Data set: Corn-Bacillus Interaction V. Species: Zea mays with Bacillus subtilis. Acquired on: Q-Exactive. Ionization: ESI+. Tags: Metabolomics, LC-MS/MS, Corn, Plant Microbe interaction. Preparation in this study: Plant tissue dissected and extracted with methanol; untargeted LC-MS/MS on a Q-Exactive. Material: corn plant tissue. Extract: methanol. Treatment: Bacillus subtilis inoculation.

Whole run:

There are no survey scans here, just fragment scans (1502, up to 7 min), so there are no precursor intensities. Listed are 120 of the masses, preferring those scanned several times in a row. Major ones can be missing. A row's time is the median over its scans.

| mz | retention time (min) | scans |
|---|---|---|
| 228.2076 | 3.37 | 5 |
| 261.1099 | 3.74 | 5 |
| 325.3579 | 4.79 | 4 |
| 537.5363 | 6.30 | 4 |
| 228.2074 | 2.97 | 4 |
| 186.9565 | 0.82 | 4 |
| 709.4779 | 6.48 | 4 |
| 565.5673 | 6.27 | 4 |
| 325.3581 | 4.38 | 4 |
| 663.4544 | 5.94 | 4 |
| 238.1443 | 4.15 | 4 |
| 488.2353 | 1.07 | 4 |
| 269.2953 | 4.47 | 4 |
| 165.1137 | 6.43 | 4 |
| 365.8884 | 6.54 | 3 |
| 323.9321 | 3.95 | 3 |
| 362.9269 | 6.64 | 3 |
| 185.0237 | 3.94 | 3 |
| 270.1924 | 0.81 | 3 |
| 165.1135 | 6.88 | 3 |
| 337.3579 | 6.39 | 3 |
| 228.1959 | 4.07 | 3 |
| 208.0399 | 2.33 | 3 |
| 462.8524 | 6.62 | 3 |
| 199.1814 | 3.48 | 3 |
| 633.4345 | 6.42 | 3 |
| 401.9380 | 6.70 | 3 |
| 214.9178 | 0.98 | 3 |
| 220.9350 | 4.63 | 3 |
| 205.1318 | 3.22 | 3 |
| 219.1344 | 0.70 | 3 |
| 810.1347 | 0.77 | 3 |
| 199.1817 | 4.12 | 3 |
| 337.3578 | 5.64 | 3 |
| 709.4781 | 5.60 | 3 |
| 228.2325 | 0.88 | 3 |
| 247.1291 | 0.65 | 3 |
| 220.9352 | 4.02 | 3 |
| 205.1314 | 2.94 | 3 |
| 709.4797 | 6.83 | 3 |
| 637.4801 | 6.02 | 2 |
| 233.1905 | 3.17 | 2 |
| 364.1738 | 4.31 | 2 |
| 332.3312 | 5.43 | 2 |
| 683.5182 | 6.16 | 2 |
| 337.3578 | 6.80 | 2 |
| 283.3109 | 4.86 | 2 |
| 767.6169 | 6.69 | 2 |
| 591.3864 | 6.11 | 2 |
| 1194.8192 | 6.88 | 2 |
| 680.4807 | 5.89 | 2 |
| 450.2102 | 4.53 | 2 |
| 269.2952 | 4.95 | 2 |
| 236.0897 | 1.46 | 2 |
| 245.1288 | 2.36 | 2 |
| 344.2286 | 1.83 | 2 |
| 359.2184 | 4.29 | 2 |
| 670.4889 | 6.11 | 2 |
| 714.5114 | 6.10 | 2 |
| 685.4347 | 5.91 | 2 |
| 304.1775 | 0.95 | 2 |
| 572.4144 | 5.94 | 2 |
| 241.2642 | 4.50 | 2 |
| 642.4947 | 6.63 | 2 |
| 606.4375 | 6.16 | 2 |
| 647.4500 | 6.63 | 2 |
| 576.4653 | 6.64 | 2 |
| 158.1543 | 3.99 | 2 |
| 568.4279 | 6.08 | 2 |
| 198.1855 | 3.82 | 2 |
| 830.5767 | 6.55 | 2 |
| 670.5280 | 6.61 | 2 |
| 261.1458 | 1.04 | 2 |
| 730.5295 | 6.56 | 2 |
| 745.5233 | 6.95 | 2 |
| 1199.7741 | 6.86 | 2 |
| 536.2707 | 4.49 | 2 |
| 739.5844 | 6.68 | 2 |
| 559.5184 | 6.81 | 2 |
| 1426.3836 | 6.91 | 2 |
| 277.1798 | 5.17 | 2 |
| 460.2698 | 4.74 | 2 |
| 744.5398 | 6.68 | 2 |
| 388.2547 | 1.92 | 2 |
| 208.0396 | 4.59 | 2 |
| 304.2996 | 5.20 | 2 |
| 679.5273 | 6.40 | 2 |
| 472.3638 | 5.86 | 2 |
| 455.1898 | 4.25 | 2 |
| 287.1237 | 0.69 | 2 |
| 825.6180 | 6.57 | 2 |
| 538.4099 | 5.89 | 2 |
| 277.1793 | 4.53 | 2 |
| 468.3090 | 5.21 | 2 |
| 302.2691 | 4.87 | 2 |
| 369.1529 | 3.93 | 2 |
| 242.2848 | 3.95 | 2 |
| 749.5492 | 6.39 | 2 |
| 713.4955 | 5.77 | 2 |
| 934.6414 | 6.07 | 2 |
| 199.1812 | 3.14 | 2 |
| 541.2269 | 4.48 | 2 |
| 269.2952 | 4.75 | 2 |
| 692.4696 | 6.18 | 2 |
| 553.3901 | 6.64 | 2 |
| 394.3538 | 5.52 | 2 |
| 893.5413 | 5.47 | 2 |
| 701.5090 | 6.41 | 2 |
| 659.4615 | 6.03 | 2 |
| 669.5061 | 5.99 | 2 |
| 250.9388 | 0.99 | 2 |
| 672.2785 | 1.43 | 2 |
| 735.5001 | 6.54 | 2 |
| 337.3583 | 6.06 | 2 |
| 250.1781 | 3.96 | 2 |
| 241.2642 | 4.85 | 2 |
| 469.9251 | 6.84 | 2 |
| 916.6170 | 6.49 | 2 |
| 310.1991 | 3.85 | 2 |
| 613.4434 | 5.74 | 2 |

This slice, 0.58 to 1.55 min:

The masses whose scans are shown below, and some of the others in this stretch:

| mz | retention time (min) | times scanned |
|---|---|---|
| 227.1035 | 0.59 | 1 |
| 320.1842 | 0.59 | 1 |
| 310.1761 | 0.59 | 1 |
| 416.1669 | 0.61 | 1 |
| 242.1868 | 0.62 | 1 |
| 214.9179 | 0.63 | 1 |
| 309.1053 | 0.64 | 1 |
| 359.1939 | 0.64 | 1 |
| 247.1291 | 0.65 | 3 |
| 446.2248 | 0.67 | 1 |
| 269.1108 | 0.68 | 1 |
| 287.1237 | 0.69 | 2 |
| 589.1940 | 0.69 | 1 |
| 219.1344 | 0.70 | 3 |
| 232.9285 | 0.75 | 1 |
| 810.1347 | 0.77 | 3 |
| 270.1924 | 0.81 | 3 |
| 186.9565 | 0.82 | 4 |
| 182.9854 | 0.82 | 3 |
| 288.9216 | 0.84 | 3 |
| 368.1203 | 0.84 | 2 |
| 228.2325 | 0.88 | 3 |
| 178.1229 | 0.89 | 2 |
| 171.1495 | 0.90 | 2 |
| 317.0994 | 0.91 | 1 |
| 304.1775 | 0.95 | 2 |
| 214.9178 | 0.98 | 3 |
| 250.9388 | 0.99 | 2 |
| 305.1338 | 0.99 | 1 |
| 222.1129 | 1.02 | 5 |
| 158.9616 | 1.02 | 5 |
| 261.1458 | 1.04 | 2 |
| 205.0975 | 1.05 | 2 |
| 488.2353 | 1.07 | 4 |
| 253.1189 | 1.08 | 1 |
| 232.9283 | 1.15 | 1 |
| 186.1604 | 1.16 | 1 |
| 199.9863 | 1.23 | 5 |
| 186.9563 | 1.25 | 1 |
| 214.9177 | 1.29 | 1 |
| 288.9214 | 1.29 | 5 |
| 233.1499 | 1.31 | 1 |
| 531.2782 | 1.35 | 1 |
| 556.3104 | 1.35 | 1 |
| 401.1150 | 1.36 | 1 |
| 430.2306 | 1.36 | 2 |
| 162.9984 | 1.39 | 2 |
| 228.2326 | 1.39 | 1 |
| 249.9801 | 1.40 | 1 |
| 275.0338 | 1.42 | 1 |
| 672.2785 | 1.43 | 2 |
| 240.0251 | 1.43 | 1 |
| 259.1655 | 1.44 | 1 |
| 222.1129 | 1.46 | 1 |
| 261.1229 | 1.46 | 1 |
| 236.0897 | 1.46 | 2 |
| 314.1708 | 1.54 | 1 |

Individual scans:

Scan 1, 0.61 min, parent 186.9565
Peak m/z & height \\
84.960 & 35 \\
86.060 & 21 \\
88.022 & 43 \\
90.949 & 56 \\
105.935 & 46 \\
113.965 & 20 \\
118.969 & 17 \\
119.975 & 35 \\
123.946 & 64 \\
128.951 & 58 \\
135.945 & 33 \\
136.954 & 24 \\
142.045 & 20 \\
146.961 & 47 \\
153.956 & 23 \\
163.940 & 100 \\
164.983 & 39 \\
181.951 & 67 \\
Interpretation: Likely inorganic or metal-containing ion.

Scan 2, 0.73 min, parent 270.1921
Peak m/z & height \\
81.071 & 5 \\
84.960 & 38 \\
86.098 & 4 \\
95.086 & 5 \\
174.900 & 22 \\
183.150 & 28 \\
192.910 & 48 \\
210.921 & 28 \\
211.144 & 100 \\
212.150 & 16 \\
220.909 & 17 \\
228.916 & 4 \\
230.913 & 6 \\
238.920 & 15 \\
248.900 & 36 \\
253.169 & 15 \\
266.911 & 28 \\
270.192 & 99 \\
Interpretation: C12H24N5O2+; most likely C12H23N5O2 as [M+H]+. No structure assigned.

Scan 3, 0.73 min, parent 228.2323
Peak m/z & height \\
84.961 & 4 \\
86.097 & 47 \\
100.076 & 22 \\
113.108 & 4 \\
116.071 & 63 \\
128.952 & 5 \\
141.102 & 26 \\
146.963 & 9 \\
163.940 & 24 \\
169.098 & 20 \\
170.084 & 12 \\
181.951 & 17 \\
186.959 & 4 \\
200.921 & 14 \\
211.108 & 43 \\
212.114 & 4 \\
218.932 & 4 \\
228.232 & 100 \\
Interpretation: Best ion formula, uncertain: C14H30NO+. A better scan would help confirm this. Some main peaks are unassigned, so the spectrum may be mixed.

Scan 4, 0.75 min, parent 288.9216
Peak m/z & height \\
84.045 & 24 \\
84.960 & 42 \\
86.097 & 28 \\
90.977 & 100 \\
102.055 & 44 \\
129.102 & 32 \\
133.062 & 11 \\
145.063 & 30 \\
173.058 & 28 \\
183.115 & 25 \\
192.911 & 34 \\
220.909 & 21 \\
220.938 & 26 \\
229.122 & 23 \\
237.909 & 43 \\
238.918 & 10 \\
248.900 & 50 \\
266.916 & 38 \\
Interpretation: Likely inorganic or metal-containing ion. A better scan would help confirm this.

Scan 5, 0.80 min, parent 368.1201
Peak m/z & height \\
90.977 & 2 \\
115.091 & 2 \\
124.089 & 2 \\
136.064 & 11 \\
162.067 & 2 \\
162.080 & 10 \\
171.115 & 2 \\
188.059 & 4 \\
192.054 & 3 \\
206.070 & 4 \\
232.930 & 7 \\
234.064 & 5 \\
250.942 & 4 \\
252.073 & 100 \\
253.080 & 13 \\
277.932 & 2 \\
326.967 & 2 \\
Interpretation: C14H18N5O7+; most likely C14H17N5O7 as [M+H]+. No structure assigned.
Peak formulas, by exact mass: 136.064: C7H8N2O+•; 162.080: C9H10N2O+•; 252.073: C9H10N5O4+; 253.080: C9H11N5O4+•
Possible structures for C14H17N5O7 [M+H]+ (probability): O=C(O)CC(Nc1ncnc2c1ncn2C1CC(O)C(CO)O1)C(=O)O (in silico): 0.21; other: 0.79

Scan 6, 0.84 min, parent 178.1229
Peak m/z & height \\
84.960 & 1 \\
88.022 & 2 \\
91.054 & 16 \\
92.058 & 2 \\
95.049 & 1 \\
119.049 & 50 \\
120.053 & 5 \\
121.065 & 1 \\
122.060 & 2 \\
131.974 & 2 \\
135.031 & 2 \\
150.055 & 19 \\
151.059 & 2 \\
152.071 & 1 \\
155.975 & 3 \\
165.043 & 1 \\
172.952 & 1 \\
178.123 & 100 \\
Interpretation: The ion is C11H16NO+.
Peak formulas, by exact mass: 91.054: C7H7+; 119.049: C8H7O+; 122.060: C7H8NO+; 178.123: C11H16NO+ (precursor)

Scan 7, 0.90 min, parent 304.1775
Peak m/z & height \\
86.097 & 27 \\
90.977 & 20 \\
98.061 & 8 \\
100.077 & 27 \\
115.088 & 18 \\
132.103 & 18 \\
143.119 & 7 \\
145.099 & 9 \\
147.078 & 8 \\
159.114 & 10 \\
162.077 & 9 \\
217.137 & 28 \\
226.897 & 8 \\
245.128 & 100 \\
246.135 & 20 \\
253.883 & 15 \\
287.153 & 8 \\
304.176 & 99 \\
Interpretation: Tentatively N=C(N)NCCCC1NC(=O)C(Cc2ccccc2)NC1=O or a related isomer (C15H21N5O2, [M+H]+). Likely class: Carboxylic acids and derivatives. A better scan would help confirm this.
Peak formulas, by exact mass: 86.097: C5H12N+; 98.061: C5H8NO+; 100.077: C5H10NO+; 143.119: C7H15N2O+; 162.077: C7H8N5+; 245.128: C14H17N2O2+; 246.135: C12H16N5O+; 304.176: C15H22N5O2+ (precursor)

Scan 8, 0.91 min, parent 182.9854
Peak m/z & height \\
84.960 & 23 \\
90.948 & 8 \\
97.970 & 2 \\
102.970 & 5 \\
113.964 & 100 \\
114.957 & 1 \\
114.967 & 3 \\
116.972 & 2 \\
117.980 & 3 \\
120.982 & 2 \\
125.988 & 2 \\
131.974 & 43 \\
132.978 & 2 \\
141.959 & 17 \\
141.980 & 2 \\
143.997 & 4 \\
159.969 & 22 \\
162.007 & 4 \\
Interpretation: Likely inorganic or metal-containing ion.

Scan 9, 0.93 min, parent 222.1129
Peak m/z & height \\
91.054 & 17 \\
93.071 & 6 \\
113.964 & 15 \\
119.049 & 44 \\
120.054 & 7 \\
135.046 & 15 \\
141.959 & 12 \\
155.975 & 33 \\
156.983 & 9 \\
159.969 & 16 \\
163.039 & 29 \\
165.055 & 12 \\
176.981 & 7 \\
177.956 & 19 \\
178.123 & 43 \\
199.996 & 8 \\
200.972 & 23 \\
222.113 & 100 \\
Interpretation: The ion is C12H16NO3+.

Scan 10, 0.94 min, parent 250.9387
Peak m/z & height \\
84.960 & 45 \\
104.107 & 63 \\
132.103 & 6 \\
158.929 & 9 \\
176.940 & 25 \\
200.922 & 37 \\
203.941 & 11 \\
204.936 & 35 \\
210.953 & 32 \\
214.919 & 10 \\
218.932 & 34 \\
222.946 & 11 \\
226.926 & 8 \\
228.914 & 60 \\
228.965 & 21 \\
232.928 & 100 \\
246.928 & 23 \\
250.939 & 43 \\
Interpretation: Likely inorganic or metal-containing ion.

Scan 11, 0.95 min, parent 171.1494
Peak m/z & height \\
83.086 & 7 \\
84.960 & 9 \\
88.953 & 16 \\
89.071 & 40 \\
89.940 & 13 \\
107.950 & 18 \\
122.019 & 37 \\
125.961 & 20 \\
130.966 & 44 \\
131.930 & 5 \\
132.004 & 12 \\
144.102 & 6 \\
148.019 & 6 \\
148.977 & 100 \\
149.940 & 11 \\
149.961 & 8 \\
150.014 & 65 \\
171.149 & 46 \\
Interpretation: Best ion formula, uncertain: C9H19N2O+. A better scan would help confirm this. Some main peaks are unassigned, so the spectrum may be mixed.

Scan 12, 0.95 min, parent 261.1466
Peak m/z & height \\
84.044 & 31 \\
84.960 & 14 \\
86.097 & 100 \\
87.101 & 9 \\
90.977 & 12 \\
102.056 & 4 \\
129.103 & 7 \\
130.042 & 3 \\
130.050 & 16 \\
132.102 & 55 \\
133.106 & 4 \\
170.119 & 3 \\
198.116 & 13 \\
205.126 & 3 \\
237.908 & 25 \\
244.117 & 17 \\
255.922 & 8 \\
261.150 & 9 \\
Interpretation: Low-mass fragments fit 129.103 C6H13N2O+, 86.097 C5H12N+, 84.044 C4H6NO+. Often a marker: 86.097 (leucine or isoleucine immonium), 84.044 (glutamate or glutamine fragment); isomers are possible. Formula: undetermined. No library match.

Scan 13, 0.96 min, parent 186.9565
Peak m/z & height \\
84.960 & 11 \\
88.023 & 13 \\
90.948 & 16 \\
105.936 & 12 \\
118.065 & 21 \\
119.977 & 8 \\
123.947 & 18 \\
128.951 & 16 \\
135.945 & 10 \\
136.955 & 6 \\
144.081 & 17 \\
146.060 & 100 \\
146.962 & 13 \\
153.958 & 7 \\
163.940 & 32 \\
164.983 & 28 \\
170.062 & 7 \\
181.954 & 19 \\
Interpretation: Probably not a sample metabolite as such: iron adduct ion, FeC4H5NO4+.

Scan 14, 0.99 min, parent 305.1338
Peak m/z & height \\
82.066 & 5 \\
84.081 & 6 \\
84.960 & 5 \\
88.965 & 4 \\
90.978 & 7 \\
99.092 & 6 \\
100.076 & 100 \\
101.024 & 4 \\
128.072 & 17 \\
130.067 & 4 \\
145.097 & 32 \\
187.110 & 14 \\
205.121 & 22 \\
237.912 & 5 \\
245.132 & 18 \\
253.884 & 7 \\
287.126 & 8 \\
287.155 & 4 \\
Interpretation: Formula candidates: C12H21N2O7+, score 0.57. The first would be C12H20N2O7 as [M+H]+. Under C12H21N2O7+: peaks explained: 145.097 C6H13N2O2+, 101.024 C4H5O3+, 100.076 C5H10NO+, 99.092 C5H11N2+, 84.081 C5H10N+, 82.066 C5H8N+. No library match.

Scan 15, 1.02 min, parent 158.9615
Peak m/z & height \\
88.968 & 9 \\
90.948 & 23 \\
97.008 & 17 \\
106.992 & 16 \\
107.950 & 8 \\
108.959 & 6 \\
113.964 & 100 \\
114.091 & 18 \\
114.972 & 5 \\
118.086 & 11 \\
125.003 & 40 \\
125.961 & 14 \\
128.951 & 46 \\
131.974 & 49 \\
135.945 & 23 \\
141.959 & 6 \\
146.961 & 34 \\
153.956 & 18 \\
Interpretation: Likely salt cluster ion.

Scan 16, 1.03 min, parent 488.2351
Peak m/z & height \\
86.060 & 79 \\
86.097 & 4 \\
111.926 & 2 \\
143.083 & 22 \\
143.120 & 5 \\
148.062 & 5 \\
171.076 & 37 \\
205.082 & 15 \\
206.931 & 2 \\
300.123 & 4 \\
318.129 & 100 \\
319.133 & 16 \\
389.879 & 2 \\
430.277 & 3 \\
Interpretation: Tentatively CC(C)CC(NC(=O)CN)C(=O)N1CC(O)CC1C(=O)NCC(=O)NC(CCC(=O)O)C(=O)O or a related isomer (C20H33N5O9, [M+H]+).
Peak formulas, by exact mass: 86.060: C4H8NO+; 148.062: C6H6N5+; 171.076: C7H11N2O3+; 205.082: C7H13N2O5+; 318.129: C12H20N3O7+
Possible structures for C20H33N5O9 [M+H]+ (probability): CC(C)CC(NC(=O)CN)C(=O)N1CC(O)CC1C(=O)NCC(=O)NC(CCC(=O)O)C(=O)O: 0.41; CCC(C)C(NC(=O)CN)C(=O)N1CC(O)CC1C(=O)NCC(=O)NC(CCC(=O)O)C(=O)O (in silico): 0.04; other: 0.55

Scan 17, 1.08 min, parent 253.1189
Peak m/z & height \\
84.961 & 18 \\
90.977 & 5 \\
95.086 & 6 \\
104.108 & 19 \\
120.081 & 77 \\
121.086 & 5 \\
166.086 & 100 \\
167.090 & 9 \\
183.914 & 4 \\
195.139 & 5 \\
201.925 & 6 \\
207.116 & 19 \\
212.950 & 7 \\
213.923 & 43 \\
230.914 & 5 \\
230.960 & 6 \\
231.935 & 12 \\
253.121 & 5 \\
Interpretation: Tentatively Ser-phe, NC(CO)C(=O)NC(Cc1ccccc1)C(=O)O or a related isomer (C12H16N2O4, [M+H]+). Likely class: Carboxylic acids and derivatives.
Peak formulas, by exact mass: 95.086: C7H11+; 120.081: C8H10N+; 166.086: C9H12NO2+; 253.121: C12H17N2O4+ (precursor)
Possible structures for C12H16N2O4 [M+H]+ (probability): Ser-phe, NC(CO)C(=O)NC(Cc1ccccc1)C(=O)O: 0.25; other: 0.75

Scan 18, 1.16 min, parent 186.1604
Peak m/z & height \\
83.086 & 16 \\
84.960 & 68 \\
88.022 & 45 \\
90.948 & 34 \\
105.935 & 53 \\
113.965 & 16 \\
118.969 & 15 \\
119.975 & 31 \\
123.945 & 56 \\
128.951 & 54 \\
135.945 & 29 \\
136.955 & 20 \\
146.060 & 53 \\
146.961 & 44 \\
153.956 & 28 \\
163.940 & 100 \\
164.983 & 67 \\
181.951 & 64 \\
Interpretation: Formula: undetermined. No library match.

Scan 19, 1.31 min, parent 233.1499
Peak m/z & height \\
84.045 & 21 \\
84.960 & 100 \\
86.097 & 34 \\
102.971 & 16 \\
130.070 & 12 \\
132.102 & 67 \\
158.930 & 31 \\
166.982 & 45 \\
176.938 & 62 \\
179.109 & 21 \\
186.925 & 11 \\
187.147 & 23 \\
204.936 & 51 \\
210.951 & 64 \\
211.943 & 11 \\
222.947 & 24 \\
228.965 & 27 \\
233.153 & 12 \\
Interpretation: C10H21N2O4+; most likely C10H20N2O4 as [M+H]+. No structure assigned. Some main peaks are unassigned, so the spectrum may be mixed.

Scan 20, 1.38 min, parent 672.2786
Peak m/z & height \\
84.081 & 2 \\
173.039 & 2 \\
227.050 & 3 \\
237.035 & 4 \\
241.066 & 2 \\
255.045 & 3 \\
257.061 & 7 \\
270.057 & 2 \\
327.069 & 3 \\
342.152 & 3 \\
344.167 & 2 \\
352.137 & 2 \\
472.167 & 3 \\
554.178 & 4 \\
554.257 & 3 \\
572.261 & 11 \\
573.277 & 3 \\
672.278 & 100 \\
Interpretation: Low-mass fragments fit 84.081 C5H10N+. Often a marker: 84.081 (lysine or pipecolate immonium); isomers are possible. Formula: undetermined. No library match.

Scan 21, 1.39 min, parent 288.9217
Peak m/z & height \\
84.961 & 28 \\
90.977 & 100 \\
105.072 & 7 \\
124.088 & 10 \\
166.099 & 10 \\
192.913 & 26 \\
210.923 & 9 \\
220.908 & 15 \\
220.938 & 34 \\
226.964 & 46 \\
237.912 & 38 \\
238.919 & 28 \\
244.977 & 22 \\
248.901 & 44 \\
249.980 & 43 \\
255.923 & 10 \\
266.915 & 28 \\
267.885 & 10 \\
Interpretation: Likely inorganic or metal-containing ion.

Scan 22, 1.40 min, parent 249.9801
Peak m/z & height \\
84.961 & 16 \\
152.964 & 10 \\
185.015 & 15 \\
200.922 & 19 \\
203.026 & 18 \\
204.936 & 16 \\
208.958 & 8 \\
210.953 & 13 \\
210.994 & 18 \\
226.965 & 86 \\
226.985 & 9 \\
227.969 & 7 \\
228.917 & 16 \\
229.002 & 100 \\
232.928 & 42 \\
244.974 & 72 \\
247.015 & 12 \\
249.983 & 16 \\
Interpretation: Likely inorganic or metal-containing ion.

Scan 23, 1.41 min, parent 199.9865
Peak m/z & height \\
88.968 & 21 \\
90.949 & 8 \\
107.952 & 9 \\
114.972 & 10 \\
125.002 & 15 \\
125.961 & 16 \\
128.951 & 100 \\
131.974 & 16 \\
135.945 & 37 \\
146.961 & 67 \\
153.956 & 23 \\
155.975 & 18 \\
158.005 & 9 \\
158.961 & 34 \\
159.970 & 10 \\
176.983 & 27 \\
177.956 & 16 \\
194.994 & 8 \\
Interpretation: Likely inorganic or metal-containing ion.

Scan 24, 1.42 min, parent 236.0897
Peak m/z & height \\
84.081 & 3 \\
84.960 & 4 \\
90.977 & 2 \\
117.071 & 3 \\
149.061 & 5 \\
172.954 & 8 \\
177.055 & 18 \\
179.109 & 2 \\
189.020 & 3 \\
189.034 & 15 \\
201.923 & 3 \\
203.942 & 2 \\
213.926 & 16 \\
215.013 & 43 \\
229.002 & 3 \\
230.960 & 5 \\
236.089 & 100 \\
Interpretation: The ion is C10H15NNaO4+. Another ion of the same compound would help confirm this.

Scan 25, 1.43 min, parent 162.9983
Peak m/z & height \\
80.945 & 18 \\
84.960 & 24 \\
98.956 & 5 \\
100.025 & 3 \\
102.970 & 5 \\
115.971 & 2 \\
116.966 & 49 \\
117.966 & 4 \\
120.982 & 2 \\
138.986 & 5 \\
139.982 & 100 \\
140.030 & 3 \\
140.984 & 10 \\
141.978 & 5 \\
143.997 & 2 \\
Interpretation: Likely inorganic or metal-containing ion.

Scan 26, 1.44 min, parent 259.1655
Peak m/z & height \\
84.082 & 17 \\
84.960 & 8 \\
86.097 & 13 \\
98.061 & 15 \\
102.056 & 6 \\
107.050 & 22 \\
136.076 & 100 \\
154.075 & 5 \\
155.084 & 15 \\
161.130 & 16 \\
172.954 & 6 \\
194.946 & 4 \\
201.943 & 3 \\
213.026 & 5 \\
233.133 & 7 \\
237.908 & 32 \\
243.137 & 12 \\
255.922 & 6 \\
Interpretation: Best ion formula, uncertain: C12H23N2O4+. Another ion of the same compound would help confirm this.
Peak formulas, by exact mass: 84.082: C5H10N+; 86.097: C5H12N+; 98.061: C5H8NO+; 102.056: C4H8NO2+; 136.076: C8H10NO+

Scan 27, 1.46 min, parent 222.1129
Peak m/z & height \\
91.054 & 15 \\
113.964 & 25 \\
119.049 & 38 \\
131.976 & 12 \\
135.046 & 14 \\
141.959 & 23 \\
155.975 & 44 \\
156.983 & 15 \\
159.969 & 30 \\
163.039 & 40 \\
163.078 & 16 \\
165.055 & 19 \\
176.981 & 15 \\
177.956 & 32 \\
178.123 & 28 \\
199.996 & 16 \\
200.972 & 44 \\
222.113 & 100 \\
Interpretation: The ion is C12H16NO3+. Some main peaks are unassigned, so the spectrum may be mixed.

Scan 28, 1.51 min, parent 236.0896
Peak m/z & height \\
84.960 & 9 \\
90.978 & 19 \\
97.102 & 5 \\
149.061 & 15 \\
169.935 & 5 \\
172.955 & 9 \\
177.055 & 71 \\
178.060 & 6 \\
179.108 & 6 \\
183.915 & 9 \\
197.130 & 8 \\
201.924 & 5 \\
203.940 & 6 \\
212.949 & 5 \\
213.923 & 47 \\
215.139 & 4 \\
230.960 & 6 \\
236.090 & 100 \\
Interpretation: The ion is C10H15NNaO4+. Another ion of the same compound would help confirm this.

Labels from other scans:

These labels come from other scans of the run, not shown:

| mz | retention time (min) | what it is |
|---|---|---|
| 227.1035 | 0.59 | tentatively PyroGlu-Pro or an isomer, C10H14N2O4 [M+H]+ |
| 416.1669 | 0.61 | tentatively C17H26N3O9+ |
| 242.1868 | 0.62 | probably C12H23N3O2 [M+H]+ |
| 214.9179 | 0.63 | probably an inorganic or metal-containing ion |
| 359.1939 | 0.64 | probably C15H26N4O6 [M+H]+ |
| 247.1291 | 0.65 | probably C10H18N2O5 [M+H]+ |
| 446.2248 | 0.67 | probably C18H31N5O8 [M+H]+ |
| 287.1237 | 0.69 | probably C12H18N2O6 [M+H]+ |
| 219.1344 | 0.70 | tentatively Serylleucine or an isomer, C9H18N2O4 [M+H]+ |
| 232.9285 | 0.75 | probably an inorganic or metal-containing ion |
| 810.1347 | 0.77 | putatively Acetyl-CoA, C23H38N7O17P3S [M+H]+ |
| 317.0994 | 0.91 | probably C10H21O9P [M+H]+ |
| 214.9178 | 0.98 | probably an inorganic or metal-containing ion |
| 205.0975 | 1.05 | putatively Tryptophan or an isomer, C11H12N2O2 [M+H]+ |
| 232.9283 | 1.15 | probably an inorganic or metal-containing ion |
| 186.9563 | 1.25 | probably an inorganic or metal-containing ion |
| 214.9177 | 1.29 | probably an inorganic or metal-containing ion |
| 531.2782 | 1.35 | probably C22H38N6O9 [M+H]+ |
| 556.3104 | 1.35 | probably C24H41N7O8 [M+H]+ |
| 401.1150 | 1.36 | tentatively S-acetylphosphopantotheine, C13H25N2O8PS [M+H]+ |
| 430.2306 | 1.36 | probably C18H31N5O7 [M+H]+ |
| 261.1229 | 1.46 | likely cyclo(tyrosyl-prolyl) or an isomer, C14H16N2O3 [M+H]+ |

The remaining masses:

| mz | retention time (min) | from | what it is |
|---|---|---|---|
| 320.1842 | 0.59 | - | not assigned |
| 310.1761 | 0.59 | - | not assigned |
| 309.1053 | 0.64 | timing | probably [M+Na]+ of the molecule that gives 287.1237 (C12H18N2O6) |
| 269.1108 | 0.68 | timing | probably [M+Na]+ of the molecule that gives 247.1291 (C10H18N2O5) |
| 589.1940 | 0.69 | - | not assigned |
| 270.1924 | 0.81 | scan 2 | probably C12H23N5O2 [M+H]+ |
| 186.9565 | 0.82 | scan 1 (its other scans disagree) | probably an inorganic or metal-containing ion |
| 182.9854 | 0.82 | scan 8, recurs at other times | probably an inorganic or metal-containing ion (perhaps background, or a peak's tail) |
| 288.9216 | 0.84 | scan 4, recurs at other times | probably an inorganic or metal-containing ion (perhaps background, or a peak's tail) |
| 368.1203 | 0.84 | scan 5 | probably C14H17N5O7 [M+H]+ |
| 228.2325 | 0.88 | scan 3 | tentatively C14H30NO+ (the spectrum may be mixed) |
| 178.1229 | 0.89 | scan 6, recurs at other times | C11H16NO+ (perhaps background, or a peak's tail) |
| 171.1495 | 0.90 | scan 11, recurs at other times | tentatively C9H19N2O+ (the spectrum may be mixed) (perhaps background, or a peak's tail) |
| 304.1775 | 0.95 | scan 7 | tentatively N=C(N)NCCCC1NC(=O)C(Cc2ccccc2)NC1=O or an isomer, C15H21N5O2 [M+H]+ |
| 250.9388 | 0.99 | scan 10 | probably an inorganic or metal-containing ion |
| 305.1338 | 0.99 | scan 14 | not assigned |
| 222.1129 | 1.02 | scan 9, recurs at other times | probably C12H16NO3+ (perhaps background, or a peak's tail) |
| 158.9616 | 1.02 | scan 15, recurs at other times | probably a salt cluster ion (perhaps background, or a peak's tail) |
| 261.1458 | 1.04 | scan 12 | not assigned |
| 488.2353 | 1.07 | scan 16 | tentatively CC(C)CC(NC(=O)CN)C(=O)N1CC(O)CC1C(=O)NCC(=O)NC(CCC(=O)O)C(=O)O or an isomer, C20H33N5O9 [M+H]+ |
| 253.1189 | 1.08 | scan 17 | tentatively Ser-phe or an isomer, C12H16N2O4 [M+H]+ |
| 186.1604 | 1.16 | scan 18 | not assigned |
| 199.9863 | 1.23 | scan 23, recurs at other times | probably an inorganic or metal-containing ion (perhaps background, or a peak's tail) |
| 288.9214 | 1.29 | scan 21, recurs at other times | probably an inorganic or metal-containing ion (perhaps background, or a peak's tail) |
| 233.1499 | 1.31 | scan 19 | probably C10H20N2O4 [M+H]+ (the spectrum may be mixed) |
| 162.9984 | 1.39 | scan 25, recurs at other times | probably an inorganic or metal-containing ion (perhaps background, or a peak's tail) |
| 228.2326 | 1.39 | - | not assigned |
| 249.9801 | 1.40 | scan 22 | probably an inorganic or metal-containing ion |
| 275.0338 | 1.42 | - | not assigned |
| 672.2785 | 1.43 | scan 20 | not assigned |
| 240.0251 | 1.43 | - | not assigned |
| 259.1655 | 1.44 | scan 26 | tentatively C12H23N2O4+ |
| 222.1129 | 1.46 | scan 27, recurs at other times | probably C12H16NO3+ (the spectrum may be mixed) (perhaps background, or a peak's tail) |
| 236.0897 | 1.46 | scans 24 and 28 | probably C10H15NNaO4+ |
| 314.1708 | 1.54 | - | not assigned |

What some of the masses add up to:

- At 0.65 min, 2 masses probably come from one molecule, C10H18N2O5: 247.1291 [M+H]+ and 269.1108 [M+Na]+.
- At 0.69 min, 2 masses probably come from one molecule, C12H18N2O6: 287.1237 [M+H]+ and 309.1053 [M+Na]+.